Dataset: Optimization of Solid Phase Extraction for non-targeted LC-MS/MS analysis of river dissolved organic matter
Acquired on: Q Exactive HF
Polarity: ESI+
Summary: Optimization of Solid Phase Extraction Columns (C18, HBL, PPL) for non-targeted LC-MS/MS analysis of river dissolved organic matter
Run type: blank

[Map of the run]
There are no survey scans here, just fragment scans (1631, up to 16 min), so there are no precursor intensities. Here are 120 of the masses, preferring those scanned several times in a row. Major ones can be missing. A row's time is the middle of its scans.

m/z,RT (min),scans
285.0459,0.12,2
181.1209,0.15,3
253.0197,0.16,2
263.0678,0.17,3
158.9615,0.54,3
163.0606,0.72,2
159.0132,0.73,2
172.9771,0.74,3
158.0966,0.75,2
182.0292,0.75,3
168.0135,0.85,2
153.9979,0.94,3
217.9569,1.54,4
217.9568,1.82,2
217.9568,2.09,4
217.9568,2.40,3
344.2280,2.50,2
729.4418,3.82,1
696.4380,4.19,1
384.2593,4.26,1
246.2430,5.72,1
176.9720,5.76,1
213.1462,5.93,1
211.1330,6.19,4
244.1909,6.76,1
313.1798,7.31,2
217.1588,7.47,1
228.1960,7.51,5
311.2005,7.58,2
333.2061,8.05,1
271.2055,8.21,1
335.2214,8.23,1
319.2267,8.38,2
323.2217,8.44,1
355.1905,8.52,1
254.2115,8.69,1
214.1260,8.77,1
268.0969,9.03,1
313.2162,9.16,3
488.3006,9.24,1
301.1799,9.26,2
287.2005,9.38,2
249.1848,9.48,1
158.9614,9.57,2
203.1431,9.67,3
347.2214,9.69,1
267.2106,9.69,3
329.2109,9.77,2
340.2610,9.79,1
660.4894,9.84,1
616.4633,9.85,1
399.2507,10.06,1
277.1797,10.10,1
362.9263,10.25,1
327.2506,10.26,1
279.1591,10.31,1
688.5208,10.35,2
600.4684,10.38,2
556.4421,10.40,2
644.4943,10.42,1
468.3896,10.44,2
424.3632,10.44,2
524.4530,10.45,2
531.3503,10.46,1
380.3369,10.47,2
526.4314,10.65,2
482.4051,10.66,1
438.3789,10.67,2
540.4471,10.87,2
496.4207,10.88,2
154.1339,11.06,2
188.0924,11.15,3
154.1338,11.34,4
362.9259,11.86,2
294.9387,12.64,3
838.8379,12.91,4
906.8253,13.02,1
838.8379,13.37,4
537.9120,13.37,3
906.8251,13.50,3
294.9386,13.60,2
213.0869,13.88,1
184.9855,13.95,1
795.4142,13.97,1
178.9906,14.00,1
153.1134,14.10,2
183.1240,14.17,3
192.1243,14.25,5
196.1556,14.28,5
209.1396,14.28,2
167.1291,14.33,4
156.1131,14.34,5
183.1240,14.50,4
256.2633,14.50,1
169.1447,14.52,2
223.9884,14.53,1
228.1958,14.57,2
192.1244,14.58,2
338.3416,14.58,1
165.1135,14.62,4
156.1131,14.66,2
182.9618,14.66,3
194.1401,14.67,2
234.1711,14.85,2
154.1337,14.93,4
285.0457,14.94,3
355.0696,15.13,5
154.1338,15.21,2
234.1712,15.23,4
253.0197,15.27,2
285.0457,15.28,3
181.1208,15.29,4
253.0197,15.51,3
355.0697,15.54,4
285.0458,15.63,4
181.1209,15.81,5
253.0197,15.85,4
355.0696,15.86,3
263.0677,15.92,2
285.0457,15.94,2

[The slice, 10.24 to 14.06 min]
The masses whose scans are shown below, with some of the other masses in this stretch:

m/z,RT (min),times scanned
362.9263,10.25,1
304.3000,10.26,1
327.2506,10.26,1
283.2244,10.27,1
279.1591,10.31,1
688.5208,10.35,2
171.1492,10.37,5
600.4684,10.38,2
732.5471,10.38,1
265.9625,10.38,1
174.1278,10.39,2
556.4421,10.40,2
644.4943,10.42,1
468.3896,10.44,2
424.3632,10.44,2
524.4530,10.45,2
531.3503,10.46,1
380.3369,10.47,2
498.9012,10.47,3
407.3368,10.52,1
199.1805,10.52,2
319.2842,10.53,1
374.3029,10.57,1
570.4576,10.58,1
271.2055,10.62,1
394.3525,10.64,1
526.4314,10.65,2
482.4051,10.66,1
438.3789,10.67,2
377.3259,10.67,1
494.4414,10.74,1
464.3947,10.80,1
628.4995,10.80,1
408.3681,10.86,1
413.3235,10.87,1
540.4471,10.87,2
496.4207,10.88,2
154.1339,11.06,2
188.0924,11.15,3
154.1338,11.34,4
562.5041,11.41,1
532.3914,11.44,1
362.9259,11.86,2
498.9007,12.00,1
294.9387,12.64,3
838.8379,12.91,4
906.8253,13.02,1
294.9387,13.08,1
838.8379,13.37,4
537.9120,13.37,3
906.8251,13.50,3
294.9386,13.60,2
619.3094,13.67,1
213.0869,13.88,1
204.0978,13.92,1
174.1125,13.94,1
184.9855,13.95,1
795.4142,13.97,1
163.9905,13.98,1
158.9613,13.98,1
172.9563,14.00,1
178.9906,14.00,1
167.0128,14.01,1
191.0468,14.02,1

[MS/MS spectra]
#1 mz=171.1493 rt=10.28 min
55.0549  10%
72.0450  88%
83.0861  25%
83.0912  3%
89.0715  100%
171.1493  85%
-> C9H19N2O+; most likely C9H18N2O as [M+H]+. No structure assigned. Confidence 0.91.
Assigned peaks:
- m/z 55.0549 C4H7+
- m/z 72.0450 C3H6NO+
- m/z 83.0861 C6H11+
- m/z 89.0715 C3H9N2O+
- m/z 171.1493 precursor
Chance of each structure for C9H18N2O [M+H]+:
- 0.24 3-Cyclohexyl-1,1-dimethylurea, CN(C)C(=O)NC1CCCCC1
- 0.76 not listed

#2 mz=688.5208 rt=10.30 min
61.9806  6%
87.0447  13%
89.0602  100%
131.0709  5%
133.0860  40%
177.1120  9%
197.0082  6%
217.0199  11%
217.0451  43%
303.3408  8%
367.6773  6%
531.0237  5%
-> [M+NH4]+ of C34H70O12; a weak lead is CCCCCCCCCCCCOCCOCCOCCOCCOCCOCCOCCOCCOCCOCCOCCO or something close to it. Confidence 0.64.
Assigned peaks:
- m/z 87.0447 C4H7O2+
- m/z 89.0602 C4H9O2+
- m/z 131.0709 C6H11O3+
- m/z 133.0860 C6H13O3+
- m/z 177.1120 C8H17O4+
- m/z 197.0082 C8H5O6+

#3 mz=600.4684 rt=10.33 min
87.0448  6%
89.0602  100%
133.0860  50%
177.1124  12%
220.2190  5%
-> [M+NH4]+ of C30H62O10; probably Polidocanol, CCCCCCCCCCCCOCCOCCOCCOCCOCCOCCOCCOCCOCCO or a near isomer. Confidence 0.85.
Assigned peaks:
- m/z 87.0448 C4H7O2+
- m/z 89.0602 C4H9O2+
- m/z 133.0860 C6H13O3+
- m/z 177.1124 C8H17O4+

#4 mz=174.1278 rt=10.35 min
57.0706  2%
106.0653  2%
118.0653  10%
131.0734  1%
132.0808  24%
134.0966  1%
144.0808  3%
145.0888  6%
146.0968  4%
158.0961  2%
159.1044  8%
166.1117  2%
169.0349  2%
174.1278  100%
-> [M+H]+ of C12H15N; probably 2,2,4-Trimethyl-1,2-dihydroquinoline, CC1=CC(C)(C)Nc2ccccc21 or a near isomer. Confidence 0.73.
Assigned peaks:
- m/z 57.0706 C4H9+
- m/z 106.0653 C7H8N+
- m/z 118.0653 C8H8N+
- m/z 132.0808 C9H10N+
- m/z 134.0966 C9H12N+
- m/z 144.0808 C10H10N+
- m/z 145.0888 C10H11N+•
- m/z 146.0968 C10H12N+
- m/z 158.0961 C11H12N+
- m/z 159.1044 C11H13N+•
- m/z 174.1278 precursor
Chance of each structure for C12H15N [M+H]+:
- 0.43 2,2,4-Trimethyl-1,2-dihydroquinoline, CC1=CC(C)(C)Nc2ccccc21
- 0.57 not listed

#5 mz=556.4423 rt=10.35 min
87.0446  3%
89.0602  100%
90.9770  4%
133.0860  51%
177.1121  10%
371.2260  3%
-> [M+NH4]+ of C28H58O9; probably Octaethylene glycol monododecyl ether, CCCCCCCCCCCCOCCOCCOCCOCCOCCOCCOCCOCCO or a near isomer. Confidence 0.73.
Assigned peaks:
- m/z 89.0602 C4H9O2+
- m/z 133.0860 C6H13O3+
- m/z 177.1121 C8H17O4+

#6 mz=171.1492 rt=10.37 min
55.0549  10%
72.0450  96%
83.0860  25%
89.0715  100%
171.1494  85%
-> C9H19N2O+; most likely C9H18N2O as [M+H]+. No structure assigned. Confidence 0.91.
Assigned peaks:
- m/z 55.0549 C4H7+
- m/z 72.0450 C3H6NO+
- m/z 83.0860 C6H11+
- m/z 89.0715 C3H9N2O+
- m/z 171.1494 precursor
Chance of each structure for C9H18N2O [M+H]+:
- 0.24 3-Cyclohexyl-1,1-dimethylurea, CN(C)C(=O)NC1CCCCC1
- 0.76 not listed

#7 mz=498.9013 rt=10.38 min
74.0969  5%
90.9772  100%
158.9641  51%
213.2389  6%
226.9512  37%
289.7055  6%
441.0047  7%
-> Reads as salt cluster ion. Confidence 0.96.

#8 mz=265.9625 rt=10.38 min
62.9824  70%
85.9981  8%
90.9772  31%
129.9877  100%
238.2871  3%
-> Reads as inorganic or metal-containing ion. Confidence 0.80.

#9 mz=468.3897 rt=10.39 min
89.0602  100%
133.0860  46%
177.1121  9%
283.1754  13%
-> C24H54NO7+; most likely C24H50O7 as [M+NH4]+. No structure assigned. Confidence 0.89.
Assigned peaks:
- m/z 283.1754 C12H27O7+
Chance of each structure for C24H50O7 [M+NH4]+:
- 0.15 Hexaethylene glycol monododecyl ether, CCCCCCCCCCCCOCCOCCOCCOCCOCCOCCO
- 0.05 CCCCCCCCCCC(C)OCCOCCOCCOCCOCCOCCO (in silico)
- 0.04 CCCCCCCC(CCCC)OCCOCCOCCOCCOCCOCCO
- 0.76 not listed

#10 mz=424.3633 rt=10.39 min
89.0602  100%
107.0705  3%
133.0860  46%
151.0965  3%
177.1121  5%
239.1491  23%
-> [M+NH4]+ of C22H46O6; probably Laureth-5, CCCCCCCCCCCCOCCOCCOCCOCCOCCO or a near isomer. Confidence 0.77. Class: Organooxygen compounds.
Assigned peaks:
- m/z 239.1491 C10H23O6+
Chance of each structure for C22H46O6 [M+NH4]+:
- 0.49 Laureth-5, CCCCCCCCCCCCOCCOCCOCCOCCOCCO
- 0.17 CCCCCCCCCCC(C)OCCOCCOCCOCCOCCO
- 0.09 CCCCCCCCCC(CC)OCCOCCOCCOCCOCCO
- 0.04 CCCCCCCC(CCCC)OCCOCCOCCOCCOCCO
- 0.21 not listed

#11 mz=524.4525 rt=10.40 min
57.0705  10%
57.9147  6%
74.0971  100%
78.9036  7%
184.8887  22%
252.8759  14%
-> Low-mass fragments fit 74.0971 C4H12N+, 57.0705 C4H9+. No confident formula. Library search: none.

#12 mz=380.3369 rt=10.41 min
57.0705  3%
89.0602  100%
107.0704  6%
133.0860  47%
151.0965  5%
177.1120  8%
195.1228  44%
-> [M+NH4]+ of C20H42O5; a weak lead is 3,6,9,12-Tetraoxatetracosan-1-ol, CCCCCCCCCCCCOCCOCCOCCOCCO or something close to it. Confidence 0.69. Class: Organooxygen compounds.
Assigned peaks:
- m/z 107.0704 C4H11O3+
- m/z 151.0965 C6H15O4+
- m/z 195.1228 C8H19O5+

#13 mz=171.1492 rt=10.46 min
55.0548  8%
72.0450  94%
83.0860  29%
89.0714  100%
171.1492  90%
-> C9H19N2O+; most likely C9H18N2O as [M+H]+. No structure assigned. Confidence 0.91.
Assigned peaks:
- m/z 55.0548 C4H7+
- m/z 72.0450 C3H6NO+
- m/z 83.0860 C6H11+
- m/z 89.0714 C3H9N2O+
- m/z 171.1492 precursor
Chance of each structure for C9H18N2O [M+H]+:
- 0.24 3-Cyclohexyl-1,1-dimethylurea, CN(C)C(=O)NC1CCCCC1
- 0.76 not listed

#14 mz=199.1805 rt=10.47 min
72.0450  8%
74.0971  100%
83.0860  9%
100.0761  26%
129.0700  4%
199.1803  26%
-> C11H23N2O+; most likely C11H22N2O as [M+H]+. No structure assigned. Confidence 0.96.
Assigned peaks:
- m/z 72.0450 C3H6NO+
- m/z 74.0971 C4H12N+
- m/z 83.0860 C6H11+
- m/z 100.0761 C5H10NO+
- m/z 199.1803 precursor
Chance of each structure for C11H22N2O [M+H]+:
- 0.20 3-cyclohexyl-1,1-diethylurea, CCN(CC)C(=O)NC1CCCCC1
- 0.80 not listed

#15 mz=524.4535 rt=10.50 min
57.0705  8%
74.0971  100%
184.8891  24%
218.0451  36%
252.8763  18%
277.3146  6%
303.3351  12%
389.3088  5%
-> Low-mass fragments fit 74.0971 C4H12N+, 57.0705 C4H9+. No confident formula. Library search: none.

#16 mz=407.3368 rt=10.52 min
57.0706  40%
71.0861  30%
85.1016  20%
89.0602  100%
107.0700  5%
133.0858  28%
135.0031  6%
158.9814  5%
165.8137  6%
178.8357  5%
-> Elutes with scan 10, and together they fit one molecule, C22H46O6, as [M+NH4]+ there and [M+H]+ here. [M+H]+ of C22H46O6; probably Laureth-5, CCCCCCCCCCCCOCCOCCOCCOCCOCCO or a near isomer. Confidence 0.88. Class: Organooxygen compounds.
Assigned peaks:
- m/z 57.0706 C4H9+
- m/z 71.0861 C5H11+
- m/z 85.1016 C6H13+
- m/z 107.0700 C4H11O3+

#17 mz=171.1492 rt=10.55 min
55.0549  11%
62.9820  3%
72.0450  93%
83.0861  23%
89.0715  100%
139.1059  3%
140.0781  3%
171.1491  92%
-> C9H19N2O+; most likely C9H18N2O as [M+H]+. No structure assigned. Confidence 0.90.
Assigned peaks:
- m/z 55.0549 C4H7+
- m/z 72.0450 C3H6NO+
- m/z 83.0861 C6H11+
- m/z 89.0715 C3H9N2O+
- m/z 171.1491 precursor
Chance of each structure for C9H18N2O [M+H]+:
- 0.24 3-Cyclohexyl-1,1-dimethylurea, CN(C)C(=O)NC1CCCCC1
- 0.76 not listed

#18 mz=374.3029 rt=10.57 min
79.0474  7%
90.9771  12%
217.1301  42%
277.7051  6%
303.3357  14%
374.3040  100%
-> The ion is C22H41NNaO2+. This ion alone may not settle the call.

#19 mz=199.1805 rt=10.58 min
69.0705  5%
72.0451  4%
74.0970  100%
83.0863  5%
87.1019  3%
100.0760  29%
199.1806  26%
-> C11H23N2O+; most likely C11H22N2O as [M+H]+. No structure assigned. Confidence 0.96.
Assigned peaks:
- m/z 69.0705 C5H9+
- m/z 72.0451 C3H6NO+
- m/z 74.0970 C4H12N+
- m/z 83.0863 C6H11+
- m/z 100.0760 C5H10NO+
- m/z 199.1806 precursor
Chance of each structure for C11H22N2O [M+H]+:
- 0.20 3-cyclohexyl-1,1-diethylurea, CCN(CC)C(=O)NC1CCCCC1
- 0.80 not listed

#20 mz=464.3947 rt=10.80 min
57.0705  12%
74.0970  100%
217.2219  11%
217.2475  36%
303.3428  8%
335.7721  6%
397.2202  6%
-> Best ion formula, uncertain: C25H54NO6+. This ion alone may not settle the call. Confidence 0.78.
Assigned peaks:
- m/z 57.0705 C4H9+
- m/z 74.0970 C4H12N+

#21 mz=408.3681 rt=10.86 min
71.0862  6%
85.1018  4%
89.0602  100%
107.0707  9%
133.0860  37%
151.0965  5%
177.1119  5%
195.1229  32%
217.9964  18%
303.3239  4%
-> [M+NH4]+ of C22H46O5; a weak lead is 2-[2-[2-(2-tetradecoxyethoxy)ethoxy]ethoxy]ethanol, CCCCCCCCCCCCCCOCCOCCOCCOCCO or something close to it. Confidence 0.64.
Assigned peaks:
- m/z 71.0862 C5H11+
- m/z 107.0707 C4H11O3+
- m/z 151.0965 C6H15O4+
- m/z 195.1229 C8H19O5+

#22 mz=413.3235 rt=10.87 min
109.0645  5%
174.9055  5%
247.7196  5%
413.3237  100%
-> Appears at about the same time as scan 21, and together they fit one molecule, C22H46O5, as [M+NH4]+ there and [M+Na]+ here. So this ion is probably C22H46NaO5+.

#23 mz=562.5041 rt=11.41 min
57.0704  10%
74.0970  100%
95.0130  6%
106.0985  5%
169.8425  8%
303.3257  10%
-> Tentative formulas, best first: C32H68NO6+ 0.54. Under C32H68NO6+: fragment formulas: 95.0130 C5H3O2+, 57.0704 C4H9+. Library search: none.

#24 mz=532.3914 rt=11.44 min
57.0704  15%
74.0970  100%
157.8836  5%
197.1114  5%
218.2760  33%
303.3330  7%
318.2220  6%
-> Low-mass fragments fit 74.0970 C4H12N+, 57.0704 C4H9+. No confident formula. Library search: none.

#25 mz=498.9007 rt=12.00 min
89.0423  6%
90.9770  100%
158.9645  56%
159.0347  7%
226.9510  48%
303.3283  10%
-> Reads as salt cluster ion. Confidence 0.96.

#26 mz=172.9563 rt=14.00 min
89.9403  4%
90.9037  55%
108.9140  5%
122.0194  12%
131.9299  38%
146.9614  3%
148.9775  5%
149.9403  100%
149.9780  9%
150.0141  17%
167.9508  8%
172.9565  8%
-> Reads as inorganic or metal-containing ion. Confidence 0.80.

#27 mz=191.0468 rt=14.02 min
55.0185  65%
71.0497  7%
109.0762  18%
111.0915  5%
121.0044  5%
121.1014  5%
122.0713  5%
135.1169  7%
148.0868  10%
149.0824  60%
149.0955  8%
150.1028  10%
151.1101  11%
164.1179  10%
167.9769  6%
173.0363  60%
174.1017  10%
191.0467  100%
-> Losses from the precursor: H2O to 173.0363. Low-mass fragments fit 111.0915 C6H11N2+, 109.0762 C6H9N2+, 71.0497 C4H7O+, 55.0185 C3H3O+. No confident formula. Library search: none.

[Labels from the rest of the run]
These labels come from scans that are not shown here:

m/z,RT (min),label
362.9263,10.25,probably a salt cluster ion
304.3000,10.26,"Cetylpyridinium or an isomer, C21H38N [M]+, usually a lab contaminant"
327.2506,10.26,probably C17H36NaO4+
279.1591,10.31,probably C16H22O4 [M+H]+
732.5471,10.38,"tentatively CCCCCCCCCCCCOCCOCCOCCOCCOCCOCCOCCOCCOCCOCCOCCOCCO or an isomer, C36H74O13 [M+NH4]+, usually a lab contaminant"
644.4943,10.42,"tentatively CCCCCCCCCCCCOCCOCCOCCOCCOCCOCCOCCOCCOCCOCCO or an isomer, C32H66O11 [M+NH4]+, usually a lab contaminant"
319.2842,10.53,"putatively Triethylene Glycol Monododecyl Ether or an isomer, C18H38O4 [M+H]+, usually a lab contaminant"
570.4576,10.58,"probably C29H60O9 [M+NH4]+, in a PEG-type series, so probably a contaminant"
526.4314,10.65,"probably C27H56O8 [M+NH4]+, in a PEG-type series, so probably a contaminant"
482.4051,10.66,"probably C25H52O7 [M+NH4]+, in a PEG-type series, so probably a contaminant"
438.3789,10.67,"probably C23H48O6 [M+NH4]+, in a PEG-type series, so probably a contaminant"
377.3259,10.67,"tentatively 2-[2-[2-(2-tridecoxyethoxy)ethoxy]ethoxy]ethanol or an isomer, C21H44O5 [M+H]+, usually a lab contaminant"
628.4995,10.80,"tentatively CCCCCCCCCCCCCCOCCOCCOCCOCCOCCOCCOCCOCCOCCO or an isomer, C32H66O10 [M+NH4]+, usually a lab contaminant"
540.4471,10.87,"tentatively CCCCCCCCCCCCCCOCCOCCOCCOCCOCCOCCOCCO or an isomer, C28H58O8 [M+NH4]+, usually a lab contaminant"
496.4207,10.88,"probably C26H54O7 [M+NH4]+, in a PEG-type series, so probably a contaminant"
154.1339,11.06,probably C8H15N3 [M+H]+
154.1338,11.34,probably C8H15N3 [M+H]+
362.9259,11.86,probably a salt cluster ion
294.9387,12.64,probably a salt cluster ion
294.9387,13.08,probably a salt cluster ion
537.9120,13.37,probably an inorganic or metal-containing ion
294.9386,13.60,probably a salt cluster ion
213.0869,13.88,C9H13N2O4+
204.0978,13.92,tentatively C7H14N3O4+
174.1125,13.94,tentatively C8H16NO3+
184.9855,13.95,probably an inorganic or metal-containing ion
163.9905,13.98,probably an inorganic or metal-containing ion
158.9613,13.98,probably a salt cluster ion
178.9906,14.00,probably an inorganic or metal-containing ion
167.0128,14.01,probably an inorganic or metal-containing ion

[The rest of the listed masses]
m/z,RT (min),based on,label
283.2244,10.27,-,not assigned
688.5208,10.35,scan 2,"tentatively CCCCCCCCCCCCOCCOCCOCCOCCOCCOCCOCCOCCOCCOCCOCCO or an isomer, C34H70O12 [M+NH4]+, usually a lab contaminant"
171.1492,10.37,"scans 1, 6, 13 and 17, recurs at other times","probably C9H18N2O [M+H]+ (perhaps background, or a peak's tail)"
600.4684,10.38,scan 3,"likely Polidocanol or an isomer, C30H62O10 [M+NH4]+, usually a lab contaminant"
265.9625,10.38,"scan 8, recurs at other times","probably an inorganic or metal-containing ion (perhaps background, or a peak's tail)"
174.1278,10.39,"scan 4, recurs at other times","likely 2,2,4-Trimethyl-1,2-dihydroquinoline or an isomer, C12H15N [M+H]+, usually a lab contaminant (perhaps background, or a peak's tail)"
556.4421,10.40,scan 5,"likely Octaethylene glycol monododecyl ether or an isomer, C28H58O9 [M+NH4]+, usually a lab contaminant"
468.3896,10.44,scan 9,"probably C24H50O7 [M+NH4]+, in a PEG-type series, so probably a contaminant"
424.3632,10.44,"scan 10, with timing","probably [M+NH4]+ of the molecule that gives 407.3368 (likely Laureth-5 or an isomer), usually a lab contaminant"
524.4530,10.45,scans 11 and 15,not assigned
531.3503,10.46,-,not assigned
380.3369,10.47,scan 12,"tentatively 3,6,9,12-Tetraoxatetracosan-1-ol or an isomer, C20H42O5 [M+NH4]+, usually a lab contaminant"
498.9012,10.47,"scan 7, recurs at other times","probably a salt cluster ion (perhaps background, or a peak's tail)"
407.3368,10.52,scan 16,"likely Laureth-5 or an isomer, C22H46O6 [M+H]+, usually a lab contaminant"
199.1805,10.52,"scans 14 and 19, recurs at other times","probably C11H22N2O [M+H]+ (perhaps background, or a peak's tail)"
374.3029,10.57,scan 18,probably C22H41NNaO2+
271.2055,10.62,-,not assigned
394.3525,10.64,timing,"probably [M+NH4]+ of the molecule that gives 377.3259 (C21H44O5), usually a lab contaminant"
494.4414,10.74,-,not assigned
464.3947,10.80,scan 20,tentatively C25H54NO6+
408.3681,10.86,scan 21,"tentatively 2-[2-[2-(2-tetradecoxyethoxy)ethoxy]ethoxy]ethanol or an isomer, C22H46O5 [M+NH4]+, usually a lab contaminant"
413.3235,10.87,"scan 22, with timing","probably [M+Na]+ of the molecule that gives 408.3681 (C22H46O5), usually a lab contaminant"
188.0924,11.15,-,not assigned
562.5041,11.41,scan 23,not assigned
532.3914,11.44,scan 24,not assigned
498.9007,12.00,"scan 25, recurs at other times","probably a salt cluster ion (perhaps background, or a peak's tail)"
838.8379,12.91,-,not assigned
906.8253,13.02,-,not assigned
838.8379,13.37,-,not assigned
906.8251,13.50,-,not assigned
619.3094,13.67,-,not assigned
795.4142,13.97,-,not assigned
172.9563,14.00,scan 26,probably an inorganic or metal-containing ion
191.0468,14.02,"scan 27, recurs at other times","not assigned (perhaps background, or a peak's tail)"

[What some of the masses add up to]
- At 10.52 min, 2 masses probably come from one molecule, likely Laureth-5 or an isomer (C22H46O6), usually a lab contaminant: 407.3368 [M+H]+ and 424.3632 [M+NH4]+.
- At 10.67 min, 2 masses probably come from one molecule, tentatively 2-[2-[2-(2-tridecoxyethoxy)ethoxy]ethoxy]ethanol or an isomer (C21H44O5), usually a lab contaminant: 377.3259 [M+H]+ and 394.3525 [M+NH4]+.
- At 10.86 min, 2 masses probably come from one molecule, tentatively 2-[2-[2-(2-tetradecoxyethoxy)ethoxy]ethoxy]ethanol or an isomer (C22H46O5), usually a lab contaminant: 408.3681 [M+NH4]+ and 413.3235 [M+Na]+.